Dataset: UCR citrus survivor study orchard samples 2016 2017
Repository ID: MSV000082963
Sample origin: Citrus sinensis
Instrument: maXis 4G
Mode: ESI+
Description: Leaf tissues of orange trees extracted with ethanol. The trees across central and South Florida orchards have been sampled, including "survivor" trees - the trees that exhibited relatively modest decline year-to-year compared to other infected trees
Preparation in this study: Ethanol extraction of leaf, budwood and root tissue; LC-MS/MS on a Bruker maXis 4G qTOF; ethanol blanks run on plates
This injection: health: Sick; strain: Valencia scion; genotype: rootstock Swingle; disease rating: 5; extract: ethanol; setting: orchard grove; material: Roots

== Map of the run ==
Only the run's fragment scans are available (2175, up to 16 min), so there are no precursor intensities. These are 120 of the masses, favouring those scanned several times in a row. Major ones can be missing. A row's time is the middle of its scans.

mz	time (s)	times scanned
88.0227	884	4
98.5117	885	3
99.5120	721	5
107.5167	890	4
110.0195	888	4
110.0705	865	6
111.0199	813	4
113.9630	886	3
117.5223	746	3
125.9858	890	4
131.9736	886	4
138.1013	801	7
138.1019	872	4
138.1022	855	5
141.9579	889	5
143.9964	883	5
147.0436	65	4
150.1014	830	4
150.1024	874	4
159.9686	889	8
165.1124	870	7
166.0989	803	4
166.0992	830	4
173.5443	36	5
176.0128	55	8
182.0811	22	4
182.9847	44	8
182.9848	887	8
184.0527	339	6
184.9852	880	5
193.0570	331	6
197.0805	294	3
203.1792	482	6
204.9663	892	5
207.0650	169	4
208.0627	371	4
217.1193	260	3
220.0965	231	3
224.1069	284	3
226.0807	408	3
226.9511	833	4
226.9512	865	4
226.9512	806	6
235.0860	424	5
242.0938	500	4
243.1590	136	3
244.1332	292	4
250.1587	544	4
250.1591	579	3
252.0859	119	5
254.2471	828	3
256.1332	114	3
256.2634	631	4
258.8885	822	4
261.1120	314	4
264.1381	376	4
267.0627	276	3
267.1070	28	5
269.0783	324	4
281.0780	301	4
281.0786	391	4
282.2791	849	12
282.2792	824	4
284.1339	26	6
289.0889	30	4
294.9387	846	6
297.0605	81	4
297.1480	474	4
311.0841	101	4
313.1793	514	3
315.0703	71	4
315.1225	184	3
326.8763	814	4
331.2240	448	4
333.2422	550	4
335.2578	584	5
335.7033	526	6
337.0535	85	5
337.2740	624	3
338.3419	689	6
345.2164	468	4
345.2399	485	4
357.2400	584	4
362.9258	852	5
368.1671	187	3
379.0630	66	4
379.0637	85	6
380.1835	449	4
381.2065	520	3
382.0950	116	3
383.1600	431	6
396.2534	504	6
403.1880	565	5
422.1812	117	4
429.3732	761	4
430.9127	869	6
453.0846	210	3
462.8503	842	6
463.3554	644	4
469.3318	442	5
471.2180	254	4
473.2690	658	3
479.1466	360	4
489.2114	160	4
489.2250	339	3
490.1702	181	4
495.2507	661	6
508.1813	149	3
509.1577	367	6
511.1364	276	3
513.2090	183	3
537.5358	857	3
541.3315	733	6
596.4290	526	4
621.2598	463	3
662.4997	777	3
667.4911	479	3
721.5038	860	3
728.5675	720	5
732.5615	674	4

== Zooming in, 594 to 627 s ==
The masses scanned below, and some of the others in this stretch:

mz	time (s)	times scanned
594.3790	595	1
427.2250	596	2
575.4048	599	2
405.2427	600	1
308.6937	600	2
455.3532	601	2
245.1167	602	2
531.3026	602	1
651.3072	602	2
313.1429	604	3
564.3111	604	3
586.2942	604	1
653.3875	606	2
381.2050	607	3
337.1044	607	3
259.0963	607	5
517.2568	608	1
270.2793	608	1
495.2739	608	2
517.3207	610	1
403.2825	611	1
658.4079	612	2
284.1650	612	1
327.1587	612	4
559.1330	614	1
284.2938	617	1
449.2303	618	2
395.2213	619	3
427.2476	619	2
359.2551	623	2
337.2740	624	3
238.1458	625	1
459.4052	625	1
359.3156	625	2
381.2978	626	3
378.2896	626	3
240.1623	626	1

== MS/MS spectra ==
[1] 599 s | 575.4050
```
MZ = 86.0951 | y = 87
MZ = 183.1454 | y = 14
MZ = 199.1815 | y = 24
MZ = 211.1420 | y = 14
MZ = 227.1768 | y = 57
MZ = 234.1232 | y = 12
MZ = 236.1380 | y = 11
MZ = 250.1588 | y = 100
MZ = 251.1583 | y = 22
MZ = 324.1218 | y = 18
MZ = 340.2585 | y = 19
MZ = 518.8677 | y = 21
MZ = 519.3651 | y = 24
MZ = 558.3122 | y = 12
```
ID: Ranked ion formulas (unconfirmed): C33H55N2O6+, score 0.10. By mass alone: 86.0951 C5H12N+. Possible markers: 86.0951 (leucine or isoleucine immonium).

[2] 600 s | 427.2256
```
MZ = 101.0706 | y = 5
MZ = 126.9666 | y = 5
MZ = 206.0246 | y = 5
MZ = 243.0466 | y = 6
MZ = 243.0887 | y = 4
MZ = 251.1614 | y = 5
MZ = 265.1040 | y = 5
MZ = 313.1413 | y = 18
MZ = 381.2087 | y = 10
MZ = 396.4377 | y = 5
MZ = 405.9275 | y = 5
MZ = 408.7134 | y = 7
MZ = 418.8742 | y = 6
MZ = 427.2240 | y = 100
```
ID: By mass alone: 101.0706 C4H9N2O+.

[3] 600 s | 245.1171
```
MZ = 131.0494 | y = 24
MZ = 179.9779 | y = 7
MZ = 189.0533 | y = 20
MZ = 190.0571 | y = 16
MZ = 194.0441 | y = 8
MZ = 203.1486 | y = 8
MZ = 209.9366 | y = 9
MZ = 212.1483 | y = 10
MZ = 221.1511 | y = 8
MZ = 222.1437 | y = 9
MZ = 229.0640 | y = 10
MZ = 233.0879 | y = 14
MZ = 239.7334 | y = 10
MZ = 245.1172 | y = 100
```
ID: [M+H]+ of C15H16O3; a weak lead is Osthole, COc1ccc2ccc(=O)oc2c1CC=C(C)C or something close to it.

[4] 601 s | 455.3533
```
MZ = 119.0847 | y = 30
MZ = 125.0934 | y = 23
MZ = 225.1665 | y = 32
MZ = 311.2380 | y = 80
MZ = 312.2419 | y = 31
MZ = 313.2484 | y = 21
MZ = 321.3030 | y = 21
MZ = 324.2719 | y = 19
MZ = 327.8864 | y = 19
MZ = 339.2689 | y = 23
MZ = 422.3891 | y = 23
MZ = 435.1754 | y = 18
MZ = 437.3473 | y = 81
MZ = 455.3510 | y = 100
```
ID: Tentative composition C30H47O3+.

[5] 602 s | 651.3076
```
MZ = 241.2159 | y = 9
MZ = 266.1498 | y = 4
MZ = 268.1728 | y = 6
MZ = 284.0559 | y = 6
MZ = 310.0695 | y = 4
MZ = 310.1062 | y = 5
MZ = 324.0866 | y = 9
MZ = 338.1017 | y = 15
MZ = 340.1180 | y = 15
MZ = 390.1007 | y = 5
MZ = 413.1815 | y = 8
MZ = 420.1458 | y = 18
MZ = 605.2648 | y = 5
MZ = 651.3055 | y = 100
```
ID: Neutral losses: C2H6O to 605.2648.

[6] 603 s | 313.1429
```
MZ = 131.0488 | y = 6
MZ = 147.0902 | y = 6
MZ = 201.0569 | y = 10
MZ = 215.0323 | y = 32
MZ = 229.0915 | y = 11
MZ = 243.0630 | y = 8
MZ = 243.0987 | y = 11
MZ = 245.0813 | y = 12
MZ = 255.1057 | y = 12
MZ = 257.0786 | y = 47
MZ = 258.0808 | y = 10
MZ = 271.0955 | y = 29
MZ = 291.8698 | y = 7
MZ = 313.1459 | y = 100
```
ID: C19H21O4+; most likely C19H20O4 as [M+H]+. No structure assigned.
Candidates for C19H20O4 [M+H]+, with the chance of each:
- C=CC(C)(C)c1c2c(c(O)c3ccc(=O)oc13)C=CC(C)(C)O2, p=13%
- none of these, p=87%
Assigned peaks:
- m/z 131.0488 C9H7O+ (loss of C10H14O3)
- m/z 215.0323 C12H7O4+ (loss of C7H14)
- m/z 243.0630 C14H11O4+ (loss of C5H10)
- m/z 245.0813 C14H13O4+ (loss of C5H8)
- m/z 257.0786 C15H13O4+ (loss of C4H8)
- m/z 271.0955 C16H15O4+ (loss of C3H6)
- m/z 313.1459 C19H21O4+ (precursor)

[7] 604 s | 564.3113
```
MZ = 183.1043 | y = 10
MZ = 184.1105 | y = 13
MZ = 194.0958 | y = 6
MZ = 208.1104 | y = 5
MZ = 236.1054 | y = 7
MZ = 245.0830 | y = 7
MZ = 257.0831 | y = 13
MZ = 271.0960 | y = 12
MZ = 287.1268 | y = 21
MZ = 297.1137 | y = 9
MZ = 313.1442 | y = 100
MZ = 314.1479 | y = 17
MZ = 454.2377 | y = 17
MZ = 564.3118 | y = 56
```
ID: Tentative composition C37H42NO4+.
Assigned peaks:
- m/z 184.1105 C13H14N+
- m/z 194.0958 C14H12N+
- m/z 208.1104 C15H14N+
- m/z 236.1054 C16H14NO+
- m/z 271.0960 C16H15O4+
- m/z 287.1268 C17H19O4+
- m/z 313.1442 C19H21O4+
- m/z 454.2377 C30H32NO3+ (loss of C7H10O)
- m/z 564.3118 C37H42NO4+ (precursor)

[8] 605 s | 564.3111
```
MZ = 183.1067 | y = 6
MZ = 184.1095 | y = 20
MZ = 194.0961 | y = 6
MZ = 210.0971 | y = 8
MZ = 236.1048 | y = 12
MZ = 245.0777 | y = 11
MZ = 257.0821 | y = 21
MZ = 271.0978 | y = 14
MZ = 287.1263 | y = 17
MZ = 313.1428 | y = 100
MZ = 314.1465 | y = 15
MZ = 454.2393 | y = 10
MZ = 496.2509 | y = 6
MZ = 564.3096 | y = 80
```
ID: Tentative composition C37H42NO4+.
Assigned peaks:
- m/z 194.0961 C14H12N+
- m/z 236.1048 C16H14NO+
- m/z 257.0821 C15H13O4+
- m/z 271.0978 C16H15O4+
- m/z 287.1263 C17H19O4+
- m/z 313.1428 C19H21O4+
- m/z 454.2393 C30H32NO3+ (loss of C7H10O)
- m/z 496.2509 C32H34NO4+ (loss of C5H8)
- m/z 564.3096 C37H42NO4+ (precursor)

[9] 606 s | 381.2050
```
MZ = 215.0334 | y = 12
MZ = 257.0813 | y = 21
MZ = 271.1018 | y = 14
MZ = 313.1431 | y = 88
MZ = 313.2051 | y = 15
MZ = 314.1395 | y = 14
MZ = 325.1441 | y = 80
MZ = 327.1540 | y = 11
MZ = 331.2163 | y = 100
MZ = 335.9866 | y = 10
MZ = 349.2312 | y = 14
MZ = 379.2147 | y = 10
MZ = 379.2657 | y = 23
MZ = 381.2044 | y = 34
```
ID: Composition C24H29O4+; not identified further. A better scan would help confirm this.

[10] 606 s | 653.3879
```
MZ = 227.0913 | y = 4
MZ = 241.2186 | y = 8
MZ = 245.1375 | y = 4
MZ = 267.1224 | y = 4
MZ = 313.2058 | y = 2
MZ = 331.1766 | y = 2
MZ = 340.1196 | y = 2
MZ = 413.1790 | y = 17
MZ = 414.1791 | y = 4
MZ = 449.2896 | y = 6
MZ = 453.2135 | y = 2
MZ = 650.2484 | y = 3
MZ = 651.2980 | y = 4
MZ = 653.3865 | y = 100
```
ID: C33H58NaO11+; most likely C33H58O11 as [M+Na]+. No structure assigned. A better scan would help confirm this.
Assigned peaks:
- m/z 227.0913 C11H15O5+
- m/z 267.1224 C14H19O5+
- m/z 331.1766 C16H27O7+
- m/z 653.3865 C33H58NaO11+ (precursor)

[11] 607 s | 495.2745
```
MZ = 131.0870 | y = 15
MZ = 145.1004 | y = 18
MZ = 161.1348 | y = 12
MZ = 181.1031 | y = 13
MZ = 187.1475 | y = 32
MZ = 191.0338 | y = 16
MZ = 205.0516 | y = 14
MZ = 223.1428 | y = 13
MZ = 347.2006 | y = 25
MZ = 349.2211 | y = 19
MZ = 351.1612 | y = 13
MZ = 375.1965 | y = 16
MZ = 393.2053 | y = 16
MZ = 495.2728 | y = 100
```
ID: Tentative composition C30H39O6+. A better scan would help confirm this.
Assigned peaks:
- m/z 145.1004 C11H13+
- m/z 187.1475 C14H19+
- m/z 191.0338 C10H7O4+
- m/z 347.2006 C24H27O2+ (loss of C6H12O4)
- m/z 351.1612 C22H23O4+ (loss of C8H16O2)
- m/z 375.1965 C25H27O3+ (loss of C5H12O3)
- m/z 393.2053 C25H29O4+ (loss of C5H10O2)
- m/z 495.2728 C30H39O6+ (precursor)

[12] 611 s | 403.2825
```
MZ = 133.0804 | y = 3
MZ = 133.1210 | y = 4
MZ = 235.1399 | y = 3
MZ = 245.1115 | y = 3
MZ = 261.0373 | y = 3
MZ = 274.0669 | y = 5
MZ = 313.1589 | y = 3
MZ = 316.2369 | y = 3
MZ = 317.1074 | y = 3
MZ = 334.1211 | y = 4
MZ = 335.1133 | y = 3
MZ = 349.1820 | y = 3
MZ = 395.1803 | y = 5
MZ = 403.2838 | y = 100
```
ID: Tentative composition C23H40NaO4+. Another ion of the same compound would help confirm this.

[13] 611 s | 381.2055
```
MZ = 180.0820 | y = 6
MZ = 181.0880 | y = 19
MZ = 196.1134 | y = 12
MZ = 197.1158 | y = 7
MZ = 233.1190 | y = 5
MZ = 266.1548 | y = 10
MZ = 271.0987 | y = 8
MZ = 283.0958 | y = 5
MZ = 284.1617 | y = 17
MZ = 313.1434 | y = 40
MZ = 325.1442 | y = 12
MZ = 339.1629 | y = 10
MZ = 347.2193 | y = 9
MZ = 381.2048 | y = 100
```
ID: Composition C24H29O4+; not identified further. A better scan would help confirm this.

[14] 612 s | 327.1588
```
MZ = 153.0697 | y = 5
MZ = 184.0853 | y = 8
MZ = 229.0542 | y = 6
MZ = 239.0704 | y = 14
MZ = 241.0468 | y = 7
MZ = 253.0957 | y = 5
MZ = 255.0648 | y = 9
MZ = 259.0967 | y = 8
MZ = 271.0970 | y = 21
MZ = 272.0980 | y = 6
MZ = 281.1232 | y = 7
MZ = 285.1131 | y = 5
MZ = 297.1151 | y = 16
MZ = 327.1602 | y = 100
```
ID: C20H23O4+; most likely C20H22O4 as [M+H]+. No structure assigned.

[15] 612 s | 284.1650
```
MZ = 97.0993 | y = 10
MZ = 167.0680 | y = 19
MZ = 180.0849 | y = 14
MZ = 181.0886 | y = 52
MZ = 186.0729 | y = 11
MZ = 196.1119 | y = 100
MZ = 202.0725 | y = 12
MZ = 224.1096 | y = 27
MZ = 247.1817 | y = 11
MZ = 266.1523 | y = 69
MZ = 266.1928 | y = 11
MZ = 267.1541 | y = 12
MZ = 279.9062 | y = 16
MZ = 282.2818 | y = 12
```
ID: C18H22NO2+; most likely C18H21NO2 as [M+H]+. No structure assigned.
Assigned peaks:
- m/z 196.1119 C14H14N+ (loss of C4H8O2)
- m/z 266.1523 C18H20NO+ (loss of H2O)

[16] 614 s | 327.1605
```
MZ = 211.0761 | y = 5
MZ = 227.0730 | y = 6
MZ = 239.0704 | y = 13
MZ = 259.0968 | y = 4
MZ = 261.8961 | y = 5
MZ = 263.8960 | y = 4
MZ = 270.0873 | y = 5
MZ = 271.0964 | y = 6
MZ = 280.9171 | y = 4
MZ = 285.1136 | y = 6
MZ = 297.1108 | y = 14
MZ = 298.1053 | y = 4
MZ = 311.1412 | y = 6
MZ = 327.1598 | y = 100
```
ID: Tentative composition C20H23O4+.

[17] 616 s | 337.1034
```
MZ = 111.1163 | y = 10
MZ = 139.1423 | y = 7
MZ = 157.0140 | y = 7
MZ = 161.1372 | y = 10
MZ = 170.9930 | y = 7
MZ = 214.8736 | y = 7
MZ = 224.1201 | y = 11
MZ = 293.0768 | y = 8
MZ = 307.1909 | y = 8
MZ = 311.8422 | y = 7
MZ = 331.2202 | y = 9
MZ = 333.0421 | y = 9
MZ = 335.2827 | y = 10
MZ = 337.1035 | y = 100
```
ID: Tentative composition C18H18NaO5+. A better scan would help confirm this.

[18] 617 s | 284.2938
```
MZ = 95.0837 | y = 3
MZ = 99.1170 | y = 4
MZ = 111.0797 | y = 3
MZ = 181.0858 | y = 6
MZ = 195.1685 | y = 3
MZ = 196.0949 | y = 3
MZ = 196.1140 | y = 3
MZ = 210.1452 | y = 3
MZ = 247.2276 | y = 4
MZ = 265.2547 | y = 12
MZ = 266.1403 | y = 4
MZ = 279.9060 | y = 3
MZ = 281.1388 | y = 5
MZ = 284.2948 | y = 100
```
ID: Tentative composition C18H38NO+.

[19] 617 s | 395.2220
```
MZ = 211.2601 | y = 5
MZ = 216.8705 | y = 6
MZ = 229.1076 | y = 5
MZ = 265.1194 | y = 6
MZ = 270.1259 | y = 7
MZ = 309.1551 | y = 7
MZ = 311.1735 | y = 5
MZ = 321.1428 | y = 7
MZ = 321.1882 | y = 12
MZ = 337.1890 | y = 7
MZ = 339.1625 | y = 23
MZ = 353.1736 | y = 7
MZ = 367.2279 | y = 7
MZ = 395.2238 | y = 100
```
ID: Neutral losses: CO to 367.2279, C3H6 to 353.1736.

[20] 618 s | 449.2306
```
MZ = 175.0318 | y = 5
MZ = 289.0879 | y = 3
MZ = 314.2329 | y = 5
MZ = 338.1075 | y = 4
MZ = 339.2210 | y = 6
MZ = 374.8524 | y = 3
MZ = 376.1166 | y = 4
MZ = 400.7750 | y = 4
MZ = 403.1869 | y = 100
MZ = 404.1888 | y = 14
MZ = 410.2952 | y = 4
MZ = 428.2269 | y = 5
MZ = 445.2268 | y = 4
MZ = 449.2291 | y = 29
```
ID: C26H34NaO5+; most likely C26H34O5 as [M+Na]+. No structure assigned. A better scan would help confirm this.
Assigned peaks:
- m/z 403.1869 C24H28NaO4+ (loss of C2H6O)
- m/z 449.2291 C26H34NaO5+ (precursor)

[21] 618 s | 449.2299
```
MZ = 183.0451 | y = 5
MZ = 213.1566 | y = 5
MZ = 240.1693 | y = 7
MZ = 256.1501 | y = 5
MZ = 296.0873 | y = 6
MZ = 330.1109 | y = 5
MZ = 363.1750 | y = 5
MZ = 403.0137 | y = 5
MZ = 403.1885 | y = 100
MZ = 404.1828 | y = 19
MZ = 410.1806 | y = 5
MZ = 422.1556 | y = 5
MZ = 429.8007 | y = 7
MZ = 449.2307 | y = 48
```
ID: C26H34NaO5+; most likely C26H34O5 as [M+Na]+. No structure assigned. A better scan would help confirm this.
Assigned peaks:
- m/z 183.0451 C12H7O2+
- m/z 403.1885 C24H28NaO4+ (loss of C2H6O)
- m/z 449.2307 C26H34NaO5+ (precursor)

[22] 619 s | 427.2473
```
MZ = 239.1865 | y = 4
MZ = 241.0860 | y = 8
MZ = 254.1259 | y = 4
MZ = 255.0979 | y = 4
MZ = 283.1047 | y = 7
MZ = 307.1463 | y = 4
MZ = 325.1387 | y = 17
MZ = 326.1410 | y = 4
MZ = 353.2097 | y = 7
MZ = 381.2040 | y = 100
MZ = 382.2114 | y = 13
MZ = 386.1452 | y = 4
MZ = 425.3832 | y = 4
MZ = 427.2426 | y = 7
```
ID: Elutes with scan 20, and the two masses fit one molecule, C26H34O5, as [M+Na]+ there and [M+H]+ here. So this ion is probably C26H35O5+.
Assigned peaks:
- m/z 241.0860 C15H13O3+ (loss of C11H22O2)
- m/z 353.2097 C23H29O3+ (loss of C3H6O2)
- m/z 381.2040 C24H29O4+ (loss of C2H6O)
- m/z 427.2426 C26H35O5+ (precursor)

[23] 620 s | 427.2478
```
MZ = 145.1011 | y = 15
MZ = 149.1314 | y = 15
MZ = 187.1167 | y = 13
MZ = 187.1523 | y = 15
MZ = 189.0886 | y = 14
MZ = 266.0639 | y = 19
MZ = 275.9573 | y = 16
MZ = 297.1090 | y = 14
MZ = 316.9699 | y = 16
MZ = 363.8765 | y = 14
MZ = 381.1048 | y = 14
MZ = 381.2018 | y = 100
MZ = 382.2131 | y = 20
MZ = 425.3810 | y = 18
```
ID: Comes out with scan 20, and the two masses fit one molecule, C26H34O5, as [M+Na]+ there and [M+H]+ here. The ion is then C26H35O5+.

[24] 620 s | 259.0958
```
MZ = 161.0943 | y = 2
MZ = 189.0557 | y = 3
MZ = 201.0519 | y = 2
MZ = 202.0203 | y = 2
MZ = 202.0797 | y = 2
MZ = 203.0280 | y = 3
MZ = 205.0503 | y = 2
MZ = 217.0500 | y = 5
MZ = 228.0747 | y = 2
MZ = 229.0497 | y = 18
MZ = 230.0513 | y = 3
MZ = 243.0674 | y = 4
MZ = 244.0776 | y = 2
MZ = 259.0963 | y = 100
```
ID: C15H15O4+; most likely C15H14O4 as [M+H]+. No structure assigned.
Candidates for C15H14O4 [M+H]+, with the chance of each:
- 4-methoxy-8,8-dimethylpyrano[2,3-f]chromen-2-one, COc1cc(=O)oc2c3c(ccc12)OC(C)(C)C=C3, p=8%
- Xanthoxyletin, COc1c2c(cc3oc(=O)ccc13)OC(C)(C)C=C2, p=6%
- Alloxanthoxyletin, COc1cc2oc(=O)ccc2c2c1C=CC(C)(C)O2, p=5%
- none of these, p=81%
Assigned peaks:
- m/z 189.0557 C11H9O3+ (loss of C4H6O)
- m/z 205.0503 C11H9O4+ (loss of C4H6)
- m/z 217.0500 C12H9O4+ (loss of C3H6)
- m/z 229.0497 C13H9O4+ (loss of C2H6)
- m/z 259.0963 C15H15O4+ (precursor)

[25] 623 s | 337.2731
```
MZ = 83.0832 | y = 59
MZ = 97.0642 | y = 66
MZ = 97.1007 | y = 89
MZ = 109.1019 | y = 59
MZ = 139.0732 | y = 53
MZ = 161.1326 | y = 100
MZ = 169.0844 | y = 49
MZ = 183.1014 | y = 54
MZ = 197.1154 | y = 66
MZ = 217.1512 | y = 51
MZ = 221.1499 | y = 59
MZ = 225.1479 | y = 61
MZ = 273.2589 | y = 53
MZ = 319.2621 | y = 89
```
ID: Composition C21H37O3+; not identified further.
Assigned peaks:
- m/z 97.0642 C6H9O+
- m/z 97.1007 C7H13+
- m/z 109.1019 C8H13+
- m/z 161.1326 C12H17+ (loss of C9H20O3)
- m/z 169.0844 C9H13O3+ (loss of C12H24)
- m/z 183.1014 C10H15O3+ (loss of C11H22)
- m/z 197.1154 C11H17O3+ (loss of C10H20)
- m/z 225.1479 C13H21O3+ (loss of C8H16)
- m/z 273.2589 C20H33+ (loss of CH2O2 + H2O)
- m/z 319.2621 C21H35O2+ (loss of H2O)

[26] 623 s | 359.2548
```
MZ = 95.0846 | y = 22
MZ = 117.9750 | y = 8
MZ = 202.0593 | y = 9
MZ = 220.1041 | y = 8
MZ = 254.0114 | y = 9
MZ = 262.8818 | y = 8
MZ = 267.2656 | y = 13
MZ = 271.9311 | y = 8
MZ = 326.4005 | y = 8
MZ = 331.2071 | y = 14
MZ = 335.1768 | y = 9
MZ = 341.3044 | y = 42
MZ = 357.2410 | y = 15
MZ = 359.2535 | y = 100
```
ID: Composition C21H36NaO3+; not identified further. Another ion of the same compound would help confirm this.

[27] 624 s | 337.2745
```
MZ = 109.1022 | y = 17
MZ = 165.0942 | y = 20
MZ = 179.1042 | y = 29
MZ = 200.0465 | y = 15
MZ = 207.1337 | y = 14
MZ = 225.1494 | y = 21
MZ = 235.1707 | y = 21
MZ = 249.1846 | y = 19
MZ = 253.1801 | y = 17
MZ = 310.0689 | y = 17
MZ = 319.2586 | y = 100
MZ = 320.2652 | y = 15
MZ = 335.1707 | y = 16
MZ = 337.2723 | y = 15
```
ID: Tentative composition C21H37O3+.

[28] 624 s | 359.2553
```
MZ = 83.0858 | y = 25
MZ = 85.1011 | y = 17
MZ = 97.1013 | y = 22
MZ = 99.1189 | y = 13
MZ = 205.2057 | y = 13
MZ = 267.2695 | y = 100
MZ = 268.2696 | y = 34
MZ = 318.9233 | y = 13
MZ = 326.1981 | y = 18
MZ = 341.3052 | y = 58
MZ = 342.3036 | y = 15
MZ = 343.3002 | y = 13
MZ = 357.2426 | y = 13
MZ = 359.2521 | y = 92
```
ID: Tentative composition C21H36NaO3+. Another ion of the same compound would help confirm this.

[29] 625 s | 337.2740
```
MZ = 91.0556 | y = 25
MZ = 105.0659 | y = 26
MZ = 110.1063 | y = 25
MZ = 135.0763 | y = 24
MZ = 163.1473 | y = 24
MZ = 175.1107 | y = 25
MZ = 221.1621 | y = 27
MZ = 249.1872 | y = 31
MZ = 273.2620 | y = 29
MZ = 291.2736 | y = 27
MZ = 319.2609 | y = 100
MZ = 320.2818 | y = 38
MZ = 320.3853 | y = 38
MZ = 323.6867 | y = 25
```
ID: Composition C21H37O3+; not identified further.

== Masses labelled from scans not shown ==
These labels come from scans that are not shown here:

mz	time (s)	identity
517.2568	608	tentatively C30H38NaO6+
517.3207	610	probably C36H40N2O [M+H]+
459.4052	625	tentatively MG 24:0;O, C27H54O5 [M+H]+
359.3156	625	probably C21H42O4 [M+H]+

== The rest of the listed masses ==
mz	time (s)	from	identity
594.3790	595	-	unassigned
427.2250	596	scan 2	unassigned
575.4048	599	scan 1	unassigned
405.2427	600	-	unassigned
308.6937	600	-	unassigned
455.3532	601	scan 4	tentatively C30H47O3+
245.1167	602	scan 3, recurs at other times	tentatively Osthole or an isomer, C15H16O3 [M+H]+ (perhaps background, or a peak's tail)
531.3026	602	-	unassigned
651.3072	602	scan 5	unassigned
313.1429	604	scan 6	probably C19H20O4 [M+H]+
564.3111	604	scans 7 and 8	tentatively C37H42NO4+
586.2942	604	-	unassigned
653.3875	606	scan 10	probably C33H58O11 [M+Na]+
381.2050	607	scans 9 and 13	probably C24H29O4+
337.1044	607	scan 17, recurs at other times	tentatively C18H18NaO5+ (perhaps background, or a peak's tail)
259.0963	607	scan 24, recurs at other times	probably C15H14O4 [M+H]+ (perhaps background, or a peak's tail)
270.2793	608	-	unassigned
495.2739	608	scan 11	tentatively C30H39O6+
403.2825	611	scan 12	tentatively C23H40NaO4+
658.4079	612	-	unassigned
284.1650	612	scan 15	probably C18H21NO2 [M+H]+
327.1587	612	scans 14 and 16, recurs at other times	probably C20H22O4 [M+H]+ (perhaps background, or a peak's tail)
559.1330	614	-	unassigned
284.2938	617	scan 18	tentatively C18H38NO+
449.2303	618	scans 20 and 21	probably C26H34O5 [M+Na]+
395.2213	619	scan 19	unassigned
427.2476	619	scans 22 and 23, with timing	probably [M+H]+ of the molecule that gives 449.2303 (C26H34O5)
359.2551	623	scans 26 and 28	probably C21H36NaO3+
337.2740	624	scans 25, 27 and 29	C21H37O3+
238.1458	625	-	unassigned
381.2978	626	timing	probably [M+Na]+ of the molecule that gives 359.3156 (C21H42O4)
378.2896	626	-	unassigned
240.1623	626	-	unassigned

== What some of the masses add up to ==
- At 618 s, 2 masses probably come from one molecule, C26H34O5: 449.2303 [M+Na]+ and 427.2476 [M+H]+.
- At 625 s, 2 masses probably come from one molecule, C21H42O4: 359.3156 [M+H]+ and 381.2978 [M+Na]+.